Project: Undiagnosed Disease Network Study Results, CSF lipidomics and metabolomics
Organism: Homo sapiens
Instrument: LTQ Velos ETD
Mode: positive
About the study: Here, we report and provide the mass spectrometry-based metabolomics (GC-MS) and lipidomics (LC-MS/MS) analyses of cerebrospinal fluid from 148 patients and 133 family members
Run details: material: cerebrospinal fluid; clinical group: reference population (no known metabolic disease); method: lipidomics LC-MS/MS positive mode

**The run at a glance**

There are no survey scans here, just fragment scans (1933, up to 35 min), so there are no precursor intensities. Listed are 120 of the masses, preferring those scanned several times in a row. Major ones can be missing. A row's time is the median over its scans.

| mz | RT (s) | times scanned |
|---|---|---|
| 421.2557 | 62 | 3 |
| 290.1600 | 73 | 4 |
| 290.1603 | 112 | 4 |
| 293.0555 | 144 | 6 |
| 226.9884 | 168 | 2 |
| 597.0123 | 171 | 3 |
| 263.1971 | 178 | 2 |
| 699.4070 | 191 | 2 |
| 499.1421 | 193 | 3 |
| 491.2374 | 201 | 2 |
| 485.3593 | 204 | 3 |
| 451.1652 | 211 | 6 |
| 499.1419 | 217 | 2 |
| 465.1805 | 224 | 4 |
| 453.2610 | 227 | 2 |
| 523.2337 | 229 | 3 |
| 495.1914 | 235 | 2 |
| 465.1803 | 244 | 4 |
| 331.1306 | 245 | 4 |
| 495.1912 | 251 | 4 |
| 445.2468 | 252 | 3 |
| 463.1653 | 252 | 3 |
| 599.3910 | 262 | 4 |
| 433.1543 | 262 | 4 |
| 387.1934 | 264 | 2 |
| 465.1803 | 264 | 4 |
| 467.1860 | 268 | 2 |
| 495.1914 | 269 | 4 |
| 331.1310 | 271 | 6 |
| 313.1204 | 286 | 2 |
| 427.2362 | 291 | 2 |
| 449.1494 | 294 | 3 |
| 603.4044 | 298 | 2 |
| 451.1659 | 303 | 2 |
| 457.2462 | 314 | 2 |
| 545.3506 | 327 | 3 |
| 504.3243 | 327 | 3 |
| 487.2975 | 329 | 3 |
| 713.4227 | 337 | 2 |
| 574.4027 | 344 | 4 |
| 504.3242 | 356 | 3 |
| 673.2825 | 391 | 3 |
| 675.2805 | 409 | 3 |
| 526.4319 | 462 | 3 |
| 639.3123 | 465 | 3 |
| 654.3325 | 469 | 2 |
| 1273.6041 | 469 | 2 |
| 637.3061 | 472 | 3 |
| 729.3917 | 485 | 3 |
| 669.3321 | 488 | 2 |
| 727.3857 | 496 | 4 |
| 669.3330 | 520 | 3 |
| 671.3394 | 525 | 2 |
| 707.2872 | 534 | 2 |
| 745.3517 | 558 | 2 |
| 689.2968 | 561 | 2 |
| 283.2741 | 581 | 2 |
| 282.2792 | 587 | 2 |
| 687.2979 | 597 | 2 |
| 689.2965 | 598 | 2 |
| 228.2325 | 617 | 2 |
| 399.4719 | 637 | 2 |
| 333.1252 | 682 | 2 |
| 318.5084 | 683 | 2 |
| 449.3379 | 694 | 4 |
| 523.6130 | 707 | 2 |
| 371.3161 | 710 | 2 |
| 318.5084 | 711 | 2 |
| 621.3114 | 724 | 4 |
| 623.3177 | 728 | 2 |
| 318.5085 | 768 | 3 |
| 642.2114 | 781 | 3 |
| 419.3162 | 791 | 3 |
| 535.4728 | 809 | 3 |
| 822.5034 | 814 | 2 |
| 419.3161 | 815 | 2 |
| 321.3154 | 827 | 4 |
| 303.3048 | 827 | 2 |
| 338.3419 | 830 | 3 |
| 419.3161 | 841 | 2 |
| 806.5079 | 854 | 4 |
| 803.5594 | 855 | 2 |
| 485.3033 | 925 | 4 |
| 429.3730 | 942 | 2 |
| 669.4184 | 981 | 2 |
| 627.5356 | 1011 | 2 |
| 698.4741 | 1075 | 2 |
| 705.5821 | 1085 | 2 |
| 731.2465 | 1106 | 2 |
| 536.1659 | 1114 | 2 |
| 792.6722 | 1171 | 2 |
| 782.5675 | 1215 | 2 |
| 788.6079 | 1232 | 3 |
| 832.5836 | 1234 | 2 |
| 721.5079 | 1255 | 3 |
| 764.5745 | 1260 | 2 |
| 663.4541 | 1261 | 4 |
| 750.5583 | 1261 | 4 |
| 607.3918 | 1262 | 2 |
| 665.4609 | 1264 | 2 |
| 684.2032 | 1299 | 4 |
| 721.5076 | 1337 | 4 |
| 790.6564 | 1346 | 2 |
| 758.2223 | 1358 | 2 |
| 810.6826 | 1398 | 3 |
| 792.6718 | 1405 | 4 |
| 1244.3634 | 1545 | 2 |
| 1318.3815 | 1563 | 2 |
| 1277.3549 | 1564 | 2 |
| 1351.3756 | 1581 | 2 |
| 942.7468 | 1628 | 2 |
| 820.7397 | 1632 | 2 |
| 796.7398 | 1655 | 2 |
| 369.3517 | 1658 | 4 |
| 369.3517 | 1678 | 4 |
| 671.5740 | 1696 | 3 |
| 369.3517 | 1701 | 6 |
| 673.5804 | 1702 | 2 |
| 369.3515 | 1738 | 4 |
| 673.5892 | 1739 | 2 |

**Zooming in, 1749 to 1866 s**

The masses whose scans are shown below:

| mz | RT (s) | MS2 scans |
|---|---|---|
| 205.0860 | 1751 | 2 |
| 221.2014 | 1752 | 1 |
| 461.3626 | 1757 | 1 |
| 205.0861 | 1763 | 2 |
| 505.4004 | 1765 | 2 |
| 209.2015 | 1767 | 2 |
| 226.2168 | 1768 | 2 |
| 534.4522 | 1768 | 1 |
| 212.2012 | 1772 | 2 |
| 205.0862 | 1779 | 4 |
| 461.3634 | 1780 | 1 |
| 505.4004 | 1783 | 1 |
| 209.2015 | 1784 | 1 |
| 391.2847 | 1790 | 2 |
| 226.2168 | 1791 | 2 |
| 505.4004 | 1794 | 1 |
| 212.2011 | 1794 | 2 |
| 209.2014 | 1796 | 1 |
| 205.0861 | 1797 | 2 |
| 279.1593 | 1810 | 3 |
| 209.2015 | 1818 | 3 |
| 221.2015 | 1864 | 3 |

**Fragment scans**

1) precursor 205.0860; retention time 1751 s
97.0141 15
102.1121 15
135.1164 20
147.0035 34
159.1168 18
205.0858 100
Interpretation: Ion formula probably C12H13O3+. This scan alone may not settle the call.

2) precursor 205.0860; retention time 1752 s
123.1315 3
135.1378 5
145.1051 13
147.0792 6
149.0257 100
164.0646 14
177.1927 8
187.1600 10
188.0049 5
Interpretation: Ion formula probably C12H13O3+. Some main peaks are unassigned, so the spectrum may be mixed.

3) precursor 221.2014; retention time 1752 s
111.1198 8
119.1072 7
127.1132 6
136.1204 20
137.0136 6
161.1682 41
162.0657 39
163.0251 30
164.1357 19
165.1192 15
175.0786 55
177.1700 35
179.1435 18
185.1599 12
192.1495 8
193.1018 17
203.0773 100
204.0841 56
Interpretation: Not annotated.

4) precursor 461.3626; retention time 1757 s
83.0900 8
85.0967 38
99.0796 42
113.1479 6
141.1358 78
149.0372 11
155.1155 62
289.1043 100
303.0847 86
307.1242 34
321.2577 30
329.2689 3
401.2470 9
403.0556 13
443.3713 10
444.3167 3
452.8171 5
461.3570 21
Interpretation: Ion formula probably C29H49O4+. Another ion of the same compound would help confirm this. Some main peaks are unassigned, so the spectrum may be mixed.

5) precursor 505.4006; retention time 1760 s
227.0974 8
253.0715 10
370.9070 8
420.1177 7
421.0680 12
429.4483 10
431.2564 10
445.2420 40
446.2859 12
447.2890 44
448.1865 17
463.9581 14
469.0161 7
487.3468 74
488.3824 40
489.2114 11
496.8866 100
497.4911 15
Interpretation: Ion formula probably C30H53N2O4+. This scan alone may not settle the call. Some main peaks are unassigned, so the spectrum may be mixed.

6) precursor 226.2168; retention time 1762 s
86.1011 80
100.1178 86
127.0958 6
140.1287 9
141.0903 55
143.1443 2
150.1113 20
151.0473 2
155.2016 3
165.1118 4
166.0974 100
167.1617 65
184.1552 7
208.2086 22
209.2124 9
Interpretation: Ion formula probably C14H28NO+. This scan alone may not settle the call. Some main peaks are unassigned, so the spectrum may be mixed.

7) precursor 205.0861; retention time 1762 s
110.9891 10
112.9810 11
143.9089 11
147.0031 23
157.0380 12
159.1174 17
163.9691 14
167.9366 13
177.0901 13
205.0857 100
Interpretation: Ion formula probably C12H13O3+. This scan alone may not settle the call.

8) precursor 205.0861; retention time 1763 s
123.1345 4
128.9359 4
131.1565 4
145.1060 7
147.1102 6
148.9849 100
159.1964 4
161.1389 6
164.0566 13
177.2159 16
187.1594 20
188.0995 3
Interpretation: Ion formula probably C12H13O3+. This scan alone may not settle the call. Some main peaks are unassigned, so the spectrum may be mixed.

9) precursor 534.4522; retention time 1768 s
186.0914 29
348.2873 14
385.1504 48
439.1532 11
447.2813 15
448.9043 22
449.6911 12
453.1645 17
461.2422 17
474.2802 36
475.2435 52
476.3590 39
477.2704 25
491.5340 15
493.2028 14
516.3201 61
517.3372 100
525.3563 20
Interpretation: Ion formula probably C33H60NO4+. This scan alone may not settle the call.

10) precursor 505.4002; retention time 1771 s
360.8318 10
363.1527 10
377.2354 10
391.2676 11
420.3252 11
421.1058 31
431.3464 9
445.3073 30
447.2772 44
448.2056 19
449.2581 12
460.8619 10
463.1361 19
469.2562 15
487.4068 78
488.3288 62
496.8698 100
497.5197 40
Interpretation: Ion formula probably C30H53N2O4+. This scan alone may not settle the call. Some main peaks are unassigned, so the spectrum may be mixed.

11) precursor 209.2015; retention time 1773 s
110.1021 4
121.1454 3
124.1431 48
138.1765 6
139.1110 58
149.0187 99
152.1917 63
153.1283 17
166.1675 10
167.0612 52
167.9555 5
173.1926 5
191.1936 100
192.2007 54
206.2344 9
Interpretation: The ion is C13H25N2+. This scan alone may not settle the call.

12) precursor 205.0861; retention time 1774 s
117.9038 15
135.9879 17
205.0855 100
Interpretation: Ion formula probably C12H13O3+. This scan alone may not settle the call.

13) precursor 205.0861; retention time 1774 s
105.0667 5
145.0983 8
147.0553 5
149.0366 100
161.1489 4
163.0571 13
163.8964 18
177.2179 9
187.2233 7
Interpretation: The ion is C12H13O3+. This scan alone may not settle the call. Some main peaks are unassigned, so the spectrum may be mixed.

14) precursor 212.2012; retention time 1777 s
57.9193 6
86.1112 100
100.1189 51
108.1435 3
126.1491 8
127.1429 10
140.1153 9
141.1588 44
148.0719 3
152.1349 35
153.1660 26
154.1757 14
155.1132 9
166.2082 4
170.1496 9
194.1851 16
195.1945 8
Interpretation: Ion formula probably C13H26NO+. Some main peaks are unassigned, so the spectrum may be mixed.

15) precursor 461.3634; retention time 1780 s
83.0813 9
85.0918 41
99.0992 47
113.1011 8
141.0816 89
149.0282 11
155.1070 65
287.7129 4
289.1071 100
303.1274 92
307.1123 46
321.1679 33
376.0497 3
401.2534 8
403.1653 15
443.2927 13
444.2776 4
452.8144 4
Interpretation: Ion formula probably C29H49O4+. This scan alone may not settle the call. Some main peaks are unassigned, so the spectrum may be mixed.

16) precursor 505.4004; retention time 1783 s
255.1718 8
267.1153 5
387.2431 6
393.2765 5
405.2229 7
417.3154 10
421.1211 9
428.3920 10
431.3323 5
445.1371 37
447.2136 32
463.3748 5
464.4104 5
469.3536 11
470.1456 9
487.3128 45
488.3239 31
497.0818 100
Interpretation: Ion formula probably C30H53N2O4+. This scan alone may not settle the call. Some main peaks are unassigned, so the spectrum may be mixed.

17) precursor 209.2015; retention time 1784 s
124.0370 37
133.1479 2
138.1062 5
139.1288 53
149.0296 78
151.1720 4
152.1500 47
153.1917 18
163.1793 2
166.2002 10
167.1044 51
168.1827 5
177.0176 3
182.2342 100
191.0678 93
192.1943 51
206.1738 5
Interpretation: The ion is C13H25N2+. This scan alone may not settle the call.

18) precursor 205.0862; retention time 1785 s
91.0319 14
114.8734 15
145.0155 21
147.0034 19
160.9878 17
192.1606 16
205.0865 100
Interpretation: Ion formula probably C12H13O3+. This scan alone may not settle the call.

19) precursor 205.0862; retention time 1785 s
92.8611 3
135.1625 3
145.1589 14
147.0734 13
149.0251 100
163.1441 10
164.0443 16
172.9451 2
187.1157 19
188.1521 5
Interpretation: Ion formula probably C12H13O3+. This scan alone may not settle the call. Some main peaks are unassigned, so the spectrum may be mixed.

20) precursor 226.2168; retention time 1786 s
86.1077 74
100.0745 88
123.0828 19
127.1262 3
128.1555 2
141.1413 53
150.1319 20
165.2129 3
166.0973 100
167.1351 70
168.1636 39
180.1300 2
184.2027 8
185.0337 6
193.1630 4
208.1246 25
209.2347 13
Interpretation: Ion formula probably C14H28NO+. This scan alone may not settle the call.

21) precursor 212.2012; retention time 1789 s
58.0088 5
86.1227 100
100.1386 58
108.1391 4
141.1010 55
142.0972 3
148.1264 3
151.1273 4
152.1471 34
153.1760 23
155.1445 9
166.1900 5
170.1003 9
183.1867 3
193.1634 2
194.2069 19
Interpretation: Ion formula probably C13H26NO+. Some main peaks are unassigned, so the spectrum may be mixed.

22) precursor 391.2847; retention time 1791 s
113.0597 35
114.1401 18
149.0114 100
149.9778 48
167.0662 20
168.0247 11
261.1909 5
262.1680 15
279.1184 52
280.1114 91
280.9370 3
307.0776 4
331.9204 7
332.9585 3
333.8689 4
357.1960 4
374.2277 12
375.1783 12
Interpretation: Ion formula probably C24H39O4+. Some main peaks are unassigned, so the spectrum may be mixed.

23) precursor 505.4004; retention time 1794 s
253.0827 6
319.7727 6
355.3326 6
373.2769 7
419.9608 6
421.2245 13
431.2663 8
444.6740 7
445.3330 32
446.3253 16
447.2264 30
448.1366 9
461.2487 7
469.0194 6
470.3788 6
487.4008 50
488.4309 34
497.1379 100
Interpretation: Ion formula probably C30H53N2O4+. This scan alone may not settle the call. Some main peaks are unassigned, so the spectrum may be mixed.

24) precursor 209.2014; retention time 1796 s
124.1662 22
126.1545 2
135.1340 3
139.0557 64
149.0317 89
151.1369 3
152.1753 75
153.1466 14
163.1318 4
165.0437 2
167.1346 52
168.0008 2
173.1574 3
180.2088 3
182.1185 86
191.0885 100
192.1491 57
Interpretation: The ion is C13H25N2+. This scan alone may not settle the call. Some main peaks are unassigned, so the spectrum may be mixed.

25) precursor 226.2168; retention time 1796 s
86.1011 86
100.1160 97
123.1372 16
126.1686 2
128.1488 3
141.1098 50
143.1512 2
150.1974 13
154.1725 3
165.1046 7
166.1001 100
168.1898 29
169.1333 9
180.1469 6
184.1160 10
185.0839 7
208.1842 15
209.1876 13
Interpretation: Ion formula probably C14H28NO+. This scan alone may not settle the call. Some main peaks are unassigned, so the spectrum may be mixed.

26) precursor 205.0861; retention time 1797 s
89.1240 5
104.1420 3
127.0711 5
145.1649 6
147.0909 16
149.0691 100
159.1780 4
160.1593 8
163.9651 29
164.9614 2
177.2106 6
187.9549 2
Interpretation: Ion formula probably C12H13O3+. This scan alone may not settle the call. Some main peaks are unassigned, so the spectrum may be mixed.

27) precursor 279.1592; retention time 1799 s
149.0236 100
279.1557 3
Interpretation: Likely formula C16H22O4 ([M+H]+, ion C16H23O4+). This scan alone may not settle the call.
Peaks:
- 149.0236: C8H5O3+ (C8H18O lost)

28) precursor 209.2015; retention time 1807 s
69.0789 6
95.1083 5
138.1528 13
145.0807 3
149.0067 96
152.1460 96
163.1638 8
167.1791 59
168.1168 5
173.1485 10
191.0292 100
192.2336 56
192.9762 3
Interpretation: Likely siloxane background ion. This scan alone may not settle the call.

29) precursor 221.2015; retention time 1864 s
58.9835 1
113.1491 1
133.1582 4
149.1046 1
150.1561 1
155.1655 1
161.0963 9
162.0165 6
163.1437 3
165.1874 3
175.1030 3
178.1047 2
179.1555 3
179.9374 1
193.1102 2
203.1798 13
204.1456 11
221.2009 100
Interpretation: Losses from the precursor: C3H6 to 179.1555.

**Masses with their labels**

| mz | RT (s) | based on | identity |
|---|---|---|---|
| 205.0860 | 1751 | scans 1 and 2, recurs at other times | tentatively C12H13O3+ (perhaps background, or a peak's tail) |
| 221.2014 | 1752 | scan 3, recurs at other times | unassigned (perhaps background, or a peak's tail) |
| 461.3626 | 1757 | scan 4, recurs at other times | tentatively C29H49O4+ (the spectrum may be mixed) (perhaps background, or a peak's tail) |
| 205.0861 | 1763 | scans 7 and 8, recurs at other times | tentatively C12H13O3+ (perhaps background, or a peak's tail) |
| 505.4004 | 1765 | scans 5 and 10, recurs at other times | tentatively C30H53N2O4+ (the spectrum may be mixed) (perhaps background, or a peak's tail) |
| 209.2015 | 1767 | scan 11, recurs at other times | probably C13H25N2+ (perhaps background, or a peak's tail) |
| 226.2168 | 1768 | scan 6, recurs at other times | tentatively C14H28NO+ (the spectrum may be mixed) (perhaps background, or a peak's tail) |
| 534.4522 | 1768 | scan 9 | tentatively C33H60NO4+ |
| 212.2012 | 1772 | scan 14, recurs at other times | tentatively C13H26NO+ (the spectrum may be mixed) (perhaps background, or a peak's tail) |
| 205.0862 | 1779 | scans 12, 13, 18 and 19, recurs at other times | tentatively C12H13O3+ (perhaps background, or a peak's tail) |
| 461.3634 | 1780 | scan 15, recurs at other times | tentatively C29H49O4+ (the spectrum may be mixed) (perhaps background, or a peak's tail) |
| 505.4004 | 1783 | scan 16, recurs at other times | tentatively C30H53N2O4+ (the spectrum may be mixed) (perhaps background, or a peak's tail) |
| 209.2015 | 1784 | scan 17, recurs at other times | probably C13H25N2+ (perhaps background, or a peak's tail) |
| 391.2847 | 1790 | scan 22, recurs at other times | tentatively C24H39O4+ (the spectrum may be mixed) (perhaps background, or a peak's tail) |
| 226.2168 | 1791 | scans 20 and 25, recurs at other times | tentatively C14H28NO+ (perhaps background, or a peak's tail) |
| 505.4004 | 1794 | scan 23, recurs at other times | tentatively C30H53N2O4+ (the spectrum may be mixed) (perhaps background, or a peak's tail) |
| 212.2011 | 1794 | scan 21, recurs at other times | tentatively C13H26NO+ (the spectrum may be mixed) (perhaps background, or a peak's tail) |
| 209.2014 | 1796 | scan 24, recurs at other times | probably C13H25N2+ (the spectrum may be mixed) (perhaps background, or a peak's tail) |
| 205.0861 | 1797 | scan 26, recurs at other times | tentatively C12H13O3+ (the spectrum may be mixed) (perhaps background, or a peak's tail) |
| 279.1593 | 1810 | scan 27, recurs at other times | probably C16H22O4 [M+H]+ (perhaps background, or a peak's tail) |
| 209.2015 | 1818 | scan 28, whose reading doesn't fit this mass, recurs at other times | unassigned (perhaps background, or a peak's tail) |
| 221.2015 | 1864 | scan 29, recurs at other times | unassigned (perhaps background, or a peak's tail) |